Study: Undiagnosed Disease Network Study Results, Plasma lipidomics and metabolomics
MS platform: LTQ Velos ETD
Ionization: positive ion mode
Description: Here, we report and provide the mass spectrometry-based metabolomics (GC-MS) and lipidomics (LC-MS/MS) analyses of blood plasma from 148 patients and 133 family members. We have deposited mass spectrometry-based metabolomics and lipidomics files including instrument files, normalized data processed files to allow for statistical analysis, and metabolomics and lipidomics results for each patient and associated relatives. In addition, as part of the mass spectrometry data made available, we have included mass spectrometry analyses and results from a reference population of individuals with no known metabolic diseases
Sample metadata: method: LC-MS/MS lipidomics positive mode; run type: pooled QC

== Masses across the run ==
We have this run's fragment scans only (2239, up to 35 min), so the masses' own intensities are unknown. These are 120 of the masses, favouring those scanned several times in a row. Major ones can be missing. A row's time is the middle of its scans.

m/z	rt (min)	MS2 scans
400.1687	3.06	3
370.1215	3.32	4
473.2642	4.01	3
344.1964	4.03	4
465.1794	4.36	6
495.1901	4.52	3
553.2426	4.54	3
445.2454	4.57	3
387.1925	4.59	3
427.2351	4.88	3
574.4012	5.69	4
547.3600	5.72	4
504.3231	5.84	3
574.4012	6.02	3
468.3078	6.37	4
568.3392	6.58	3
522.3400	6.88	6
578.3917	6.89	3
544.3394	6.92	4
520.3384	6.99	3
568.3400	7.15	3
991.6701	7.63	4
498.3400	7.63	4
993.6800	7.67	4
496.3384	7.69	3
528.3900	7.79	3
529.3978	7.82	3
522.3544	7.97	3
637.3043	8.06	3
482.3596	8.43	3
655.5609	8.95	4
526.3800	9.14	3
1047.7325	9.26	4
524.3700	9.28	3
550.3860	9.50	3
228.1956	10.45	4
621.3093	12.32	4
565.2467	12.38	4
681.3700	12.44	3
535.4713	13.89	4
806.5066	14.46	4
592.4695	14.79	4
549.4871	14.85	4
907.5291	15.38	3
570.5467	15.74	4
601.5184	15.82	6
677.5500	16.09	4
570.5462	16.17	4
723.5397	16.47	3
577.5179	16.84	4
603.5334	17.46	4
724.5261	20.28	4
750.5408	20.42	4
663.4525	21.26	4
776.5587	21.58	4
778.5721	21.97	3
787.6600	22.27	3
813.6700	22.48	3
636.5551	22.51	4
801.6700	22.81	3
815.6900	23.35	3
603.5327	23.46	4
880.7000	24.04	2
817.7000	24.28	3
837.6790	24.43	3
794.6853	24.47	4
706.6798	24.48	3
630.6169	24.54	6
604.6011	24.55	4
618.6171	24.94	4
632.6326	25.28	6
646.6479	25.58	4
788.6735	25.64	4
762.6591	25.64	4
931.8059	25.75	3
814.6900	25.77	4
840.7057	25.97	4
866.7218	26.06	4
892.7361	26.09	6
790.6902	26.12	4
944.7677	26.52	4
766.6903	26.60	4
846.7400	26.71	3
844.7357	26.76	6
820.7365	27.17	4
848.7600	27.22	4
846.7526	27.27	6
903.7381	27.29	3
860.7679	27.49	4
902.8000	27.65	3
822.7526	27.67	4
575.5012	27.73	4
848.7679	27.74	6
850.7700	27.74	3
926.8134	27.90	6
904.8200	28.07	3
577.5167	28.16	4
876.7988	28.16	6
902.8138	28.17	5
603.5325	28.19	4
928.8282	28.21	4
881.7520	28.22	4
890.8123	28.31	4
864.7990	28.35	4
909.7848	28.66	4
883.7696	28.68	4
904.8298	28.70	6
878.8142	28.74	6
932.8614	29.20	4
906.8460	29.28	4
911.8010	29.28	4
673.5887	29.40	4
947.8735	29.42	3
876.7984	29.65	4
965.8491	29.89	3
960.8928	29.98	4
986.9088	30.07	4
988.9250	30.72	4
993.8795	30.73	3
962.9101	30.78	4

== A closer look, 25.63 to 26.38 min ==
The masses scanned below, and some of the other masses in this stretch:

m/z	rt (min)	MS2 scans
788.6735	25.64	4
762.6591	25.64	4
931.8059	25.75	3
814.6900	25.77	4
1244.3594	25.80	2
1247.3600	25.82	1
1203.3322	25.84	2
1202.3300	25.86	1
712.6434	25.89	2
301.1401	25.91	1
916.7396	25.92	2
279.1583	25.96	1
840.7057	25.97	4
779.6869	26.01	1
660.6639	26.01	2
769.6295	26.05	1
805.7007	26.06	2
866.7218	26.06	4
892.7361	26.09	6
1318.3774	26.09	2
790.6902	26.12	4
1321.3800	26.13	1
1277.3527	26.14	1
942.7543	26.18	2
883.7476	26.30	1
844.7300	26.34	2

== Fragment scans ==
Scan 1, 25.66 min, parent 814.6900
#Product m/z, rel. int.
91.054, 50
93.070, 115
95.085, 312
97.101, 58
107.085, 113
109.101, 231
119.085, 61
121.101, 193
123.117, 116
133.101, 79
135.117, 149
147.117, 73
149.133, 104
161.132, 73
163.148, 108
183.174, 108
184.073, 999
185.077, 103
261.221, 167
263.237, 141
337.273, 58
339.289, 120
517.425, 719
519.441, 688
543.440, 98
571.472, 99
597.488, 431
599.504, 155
[M+NH4]+ of TG 48:5, C51H88O6 (rule-based lipid annotation).
Annotated peaks:
91.054 = C7H7+
93.070 = C7H9+
95.085 = C7H11+
97.101 = C7H13+
107.085 = C8H11+
109.101 = C8H13+
119.085 = C9H11+
121.101 = C9H13+
123.117 = C9H15+
133.101 = C10H13+
135.117 = C10H15+
147.117 = C11H15+
149.133 = C11H17+
161.132 = C12H17+
163.148 = C12H19+
183.174 = C12H23O+
261.221 = C18H29O+
263.237 = C18H31O+
337.273 = C21H37O3+
339.289 = C21H39O3+
517.425 = C33H57O4+
519.441 = C33H59O4+
543.440 = C35H59O4+
571.472 = C37H63O4+
597.488 = C39H65O4+
599.504 = C39H67O4+

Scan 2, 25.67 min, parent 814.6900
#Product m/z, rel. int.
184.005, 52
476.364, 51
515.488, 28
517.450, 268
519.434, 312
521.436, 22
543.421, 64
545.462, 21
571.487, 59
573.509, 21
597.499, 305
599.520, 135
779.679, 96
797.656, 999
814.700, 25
Ion formula probably C51H92NO6+. This scan alone may not settle the call.

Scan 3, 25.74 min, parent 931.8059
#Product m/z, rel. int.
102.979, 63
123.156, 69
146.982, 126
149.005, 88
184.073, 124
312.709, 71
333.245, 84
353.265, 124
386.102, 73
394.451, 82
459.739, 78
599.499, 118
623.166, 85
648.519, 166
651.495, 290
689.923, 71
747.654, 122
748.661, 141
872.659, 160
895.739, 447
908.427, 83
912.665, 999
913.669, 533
Ion formula probably C57H107N2O7+. This ion alone may not settle the call.

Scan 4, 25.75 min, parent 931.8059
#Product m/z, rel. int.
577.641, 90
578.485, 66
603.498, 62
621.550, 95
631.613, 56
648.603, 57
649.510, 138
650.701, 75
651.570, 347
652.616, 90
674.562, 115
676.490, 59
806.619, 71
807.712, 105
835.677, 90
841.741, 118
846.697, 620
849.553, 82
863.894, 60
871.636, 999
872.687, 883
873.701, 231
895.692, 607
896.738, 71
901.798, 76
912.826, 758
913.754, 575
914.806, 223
Ion formula probably C57H107N2O7+. This ion alone may not settle the call.

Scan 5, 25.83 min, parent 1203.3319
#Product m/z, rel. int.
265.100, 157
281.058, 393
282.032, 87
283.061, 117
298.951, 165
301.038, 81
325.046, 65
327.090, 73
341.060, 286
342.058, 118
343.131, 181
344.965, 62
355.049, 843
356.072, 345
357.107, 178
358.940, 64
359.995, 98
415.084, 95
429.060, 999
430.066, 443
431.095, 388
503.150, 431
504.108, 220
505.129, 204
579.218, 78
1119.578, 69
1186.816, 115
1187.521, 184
Likely siloxane background ion. This scan alone may not settle the call.

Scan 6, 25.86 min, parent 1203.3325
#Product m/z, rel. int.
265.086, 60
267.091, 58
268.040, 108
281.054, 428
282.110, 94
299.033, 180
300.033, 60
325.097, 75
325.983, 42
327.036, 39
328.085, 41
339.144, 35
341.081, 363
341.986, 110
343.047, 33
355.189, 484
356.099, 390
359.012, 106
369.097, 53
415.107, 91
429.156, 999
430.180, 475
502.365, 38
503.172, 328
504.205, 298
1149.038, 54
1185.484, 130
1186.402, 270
Likely siloxane background ion. This scan alone may not settle the call.

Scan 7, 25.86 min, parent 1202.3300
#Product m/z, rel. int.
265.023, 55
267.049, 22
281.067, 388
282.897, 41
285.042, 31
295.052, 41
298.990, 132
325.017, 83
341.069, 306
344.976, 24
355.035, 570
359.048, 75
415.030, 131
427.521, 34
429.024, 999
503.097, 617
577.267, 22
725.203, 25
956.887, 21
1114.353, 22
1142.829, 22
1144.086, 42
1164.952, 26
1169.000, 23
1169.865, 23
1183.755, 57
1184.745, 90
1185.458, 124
Likely siloxane background ion. This scan alone may not settle the call.

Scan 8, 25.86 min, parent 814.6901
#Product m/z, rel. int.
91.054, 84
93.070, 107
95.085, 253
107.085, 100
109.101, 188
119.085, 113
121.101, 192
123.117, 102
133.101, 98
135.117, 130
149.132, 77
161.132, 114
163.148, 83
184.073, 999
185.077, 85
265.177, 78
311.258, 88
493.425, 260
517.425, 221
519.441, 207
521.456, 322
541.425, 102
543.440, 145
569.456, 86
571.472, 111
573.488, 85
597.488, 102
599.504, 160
triacylglycerol; TG 48:5; C51H88O6; [M+NH4]+.
Annotated peaks:
91.054 = C7H7+
93.070 = C7H9+
95.085 = C7H11+
107.085 = C8H11+
109.101 = C8H13+
119.085 = C9H11+
121.101 = C9H13+
123.117 = C9H15+
133.101 = C10H13+
135.117 = C10H15+
149.132 = C11H17+
161.132 = C12H17+
163.148 = C12H19+
311.258 = C19H35O3+
493.425 = C31H57O4+
517.425 = C33H57O4+
519.441 = C33H59O4+
521.456 = C33H61O4+
541.425 = C35H57O4+
543.440 = C35H59O4+
569.456 = C37H61O4+
571.472 = C37H63O4+
573.488 = C37H65O4+
597.488 = C39H65O4+
599.504 = C39H67O4+

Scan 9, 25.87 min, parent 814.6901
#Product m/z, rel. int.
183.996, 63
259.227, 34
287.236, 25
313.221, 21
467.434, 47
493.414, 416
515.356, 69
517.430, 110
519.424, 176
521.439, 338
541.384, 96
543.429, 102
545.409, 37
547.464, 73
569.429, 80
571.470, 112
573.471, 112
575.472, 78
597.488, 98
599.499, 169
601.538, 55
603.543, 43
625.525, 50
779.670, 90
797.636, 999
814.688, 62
Ion formula probably C51H92NO6+.

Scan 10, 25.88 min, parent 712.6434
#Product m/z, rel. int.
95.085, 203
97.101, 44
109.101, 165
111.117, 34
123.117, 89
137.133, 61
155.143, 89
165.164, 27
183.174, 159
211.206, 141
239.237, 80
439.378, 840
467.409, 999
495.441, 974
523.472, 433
triacylglycerol; TG 40:0; C43H82O6; [M+NH4]+.
Annotated peaks:
95.085 = C7H11+
97.101 = C7H13+
109.101 = C8H13+
123.117 = C9H15+
137.133 = C10H17+
155.143 = C10H19O+
183.174 = C12H23O+
211.206 = C14H27O+
239.237 = C16H31O+
439.378 = C27H51O4+
467.409 = C29H55O4+
495.441 = C31H59O4+
523.472 = C33H63O4+

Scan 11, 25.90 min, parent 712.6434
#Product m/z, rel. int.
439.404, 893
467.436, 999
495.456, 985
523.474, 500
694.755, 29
Ion formula C43H86NO6+; adduct and structure open. This scan alone may not settle the call.

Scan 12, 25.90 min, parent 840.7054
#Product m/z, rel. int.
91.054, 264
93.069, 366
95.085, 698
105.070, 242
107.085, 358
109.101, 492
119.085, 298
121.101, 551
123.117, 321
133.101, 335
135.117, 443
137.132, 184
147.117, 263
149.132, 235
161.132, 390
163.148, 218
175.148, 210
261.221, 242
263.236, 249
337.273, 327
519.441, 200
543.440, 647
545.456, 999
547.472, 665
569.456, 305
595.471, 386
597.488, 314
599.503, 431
Level 3: TG 50:6 | C53H90O6 | [M+NH4]+.
Annotated peaks:
91.054 = C7H7+
93.069 = C7H9+
95.085 = C7H11+
105.070 = C8H9+
107.085 = C8H11+
109.101 = C8H13+
119.085 = C9H11+
121.101 = C9H13+
123.117 = C9H15+
133.101 = C10H13+
135.117 = C10H15+
137.132 = C10H17+
147.117 = C11H15+
149.132 = C11H17+
161.132 = C12H17+
163.148 = C12H19+
175.148 = C13H19+
261.221 = C18H29O+
263.236 = C18H31O+
337.273 = C21H37O3+
519.441 = C33H59O4+
543.440 = C35H59O4+
545.456 = C35H61O4+
547.472 = C35H63O4+
569.456 = C37H61O4+
595.471 = C39H63O4+
597.488 = C39H65O4+
599.503 = C39H67O4+

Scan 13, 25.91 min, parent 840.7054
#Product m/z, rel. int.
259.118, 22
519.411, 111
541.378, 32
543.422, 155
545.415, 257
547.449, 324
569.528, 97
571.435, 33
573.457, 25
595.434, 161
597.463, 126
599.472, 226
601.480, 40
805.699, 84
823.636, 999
Ion formula probably C53H94NO6+. Much of the strong signal is not assigned to this ion.

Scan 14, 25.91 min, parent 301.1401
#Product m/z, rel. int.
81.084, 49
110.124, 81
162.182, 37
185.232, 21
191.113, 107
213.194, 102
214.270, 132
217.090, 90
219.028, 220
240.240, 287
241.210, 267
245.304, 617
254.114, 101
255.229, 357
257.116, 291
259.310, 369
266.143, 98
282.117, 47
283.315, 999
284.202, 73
Ion formula probably C16H22NaO4+. This scan alone may not settle the call. Much of the strong signal is not assigned to this ion.

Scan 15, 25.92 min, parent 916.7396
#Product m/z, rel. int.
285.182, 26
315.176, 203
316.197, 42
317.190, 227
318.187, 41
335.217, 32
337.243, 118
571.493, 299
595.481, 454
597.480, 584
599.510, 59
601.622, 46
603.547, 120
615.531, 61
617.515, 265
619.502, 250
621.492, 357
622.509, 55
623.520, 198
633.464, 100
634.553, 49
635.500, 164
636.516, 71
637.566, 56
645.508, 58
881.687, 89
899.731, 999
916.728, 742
Ion formula probably C59H98NO6+. This scan alone may not settle the call.
Annotated peaks:
317.190 = C23H25O+
571.493 = C34H67O6+
595.481 = C35H65NO6+•
603.547 = C43H71O+
617.515 = C39H69O5+
623.520 = C45H67O+
645.508 = C40H69O6+
899.731 = C59H97NO5+•
916.728 = precursor

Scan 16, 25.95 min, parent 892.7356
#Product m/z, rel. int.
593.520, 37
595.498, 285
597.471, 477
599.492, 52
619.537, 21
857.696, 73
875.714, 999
Ion formula C57H98NO6+; adduct and structure open.
Annotated peaks:
595.498 = C39H65NO3+•
875.714 = C57H95O6+ (NH3 lost)

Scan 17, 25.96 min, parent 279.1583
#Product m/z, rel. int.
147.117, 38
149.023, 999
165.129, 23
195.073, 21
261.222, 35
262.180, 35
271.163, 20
Likely formula C16H22O4 ([M+H]+, ion C16H23O4+). This scan alone may not settle the call.
Annotated peaks:
149.023 = C8H5O3+

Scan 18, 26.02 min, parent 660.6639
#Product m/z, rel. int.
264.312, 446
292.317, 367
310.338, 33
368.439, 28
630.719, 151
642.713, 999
Ion formula C44H86NO2+; adduct and structure open. This scan alone may not settle the call. Much of the strong signal is not assigned to this ion.

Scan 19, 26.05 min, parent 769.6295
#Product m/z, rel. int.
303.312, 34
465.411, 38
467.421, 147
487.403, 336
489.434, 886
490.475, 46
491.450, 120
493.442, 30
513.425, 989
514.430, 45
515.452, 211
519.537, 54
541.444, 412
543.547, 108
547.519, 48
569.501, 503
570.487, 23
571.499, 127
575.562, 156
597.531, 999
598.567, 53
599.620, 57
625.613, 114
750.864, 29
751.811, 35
Ion formula probably C47H86NaO6+. This scan alone may not settle the call.

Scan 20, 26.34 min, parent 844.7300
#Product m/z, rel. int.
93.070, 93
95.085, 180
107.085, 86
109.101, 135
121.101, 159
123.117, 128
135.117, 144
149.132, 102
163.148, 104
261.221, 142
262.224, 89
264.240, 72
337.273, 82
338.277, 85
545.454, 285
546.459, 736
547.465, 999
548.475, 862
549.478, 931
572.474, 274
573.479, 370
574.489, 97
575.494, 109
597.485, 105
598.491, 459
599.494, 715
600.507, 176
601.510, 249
Ion formula probably C53H96NO6+. What was isolated is the M+2 isotope of that ion.

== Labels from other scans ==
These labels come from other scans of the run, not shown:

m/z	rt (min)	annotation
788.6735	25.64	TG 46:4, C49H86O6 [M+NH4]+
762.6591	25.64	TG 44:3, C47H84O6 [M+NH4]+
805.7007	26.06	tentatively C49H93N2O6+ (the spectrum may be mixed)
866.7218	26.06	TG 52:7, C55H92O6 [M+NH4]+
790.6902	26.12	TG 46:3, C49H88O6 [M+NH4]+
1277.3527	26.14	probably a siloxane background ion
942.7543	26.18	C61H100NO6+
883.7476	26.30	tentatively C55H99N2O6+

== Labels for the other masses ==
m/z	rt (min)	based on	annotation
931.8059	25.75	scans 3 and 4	tentatively C57H107N2O7+
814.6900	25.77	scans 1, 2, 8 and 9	TG 48:5, C51H88O6 [M+NH4]+
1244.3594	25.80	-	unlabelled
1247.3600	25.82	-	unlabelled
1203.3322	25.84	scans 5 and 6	probably a siloxane background ion
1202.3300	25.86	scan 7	probably a siloxane background ion
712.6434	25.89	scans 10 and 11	TG 40:0, C43H82O6 [M+NH4]+
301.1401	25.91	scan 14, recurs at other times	tentatively C16H22NaO4+ (the spectrum may be mixed) (perhaps background, or a peak's tail)
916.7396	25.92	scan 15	tentatively C59H98NO6+
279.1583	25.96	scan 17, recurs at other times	probably C16H22O4 [M+H]+ (perhaps background, or a peak's tail)
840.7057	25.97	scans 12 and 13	TG 50:6, C53H90O6 [M+NH4]+
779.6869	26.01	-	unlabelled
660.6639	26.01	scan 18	probably C44H86NO2+ (the spectrum may be mixed)
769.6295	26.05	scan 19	tentatively C47H86NaO6+
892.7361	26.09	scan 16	C57H98NO6+
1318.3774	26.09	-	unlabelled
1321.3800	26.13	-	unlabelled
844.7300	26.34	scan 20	perhaps an isotope peak of C53H96NO6+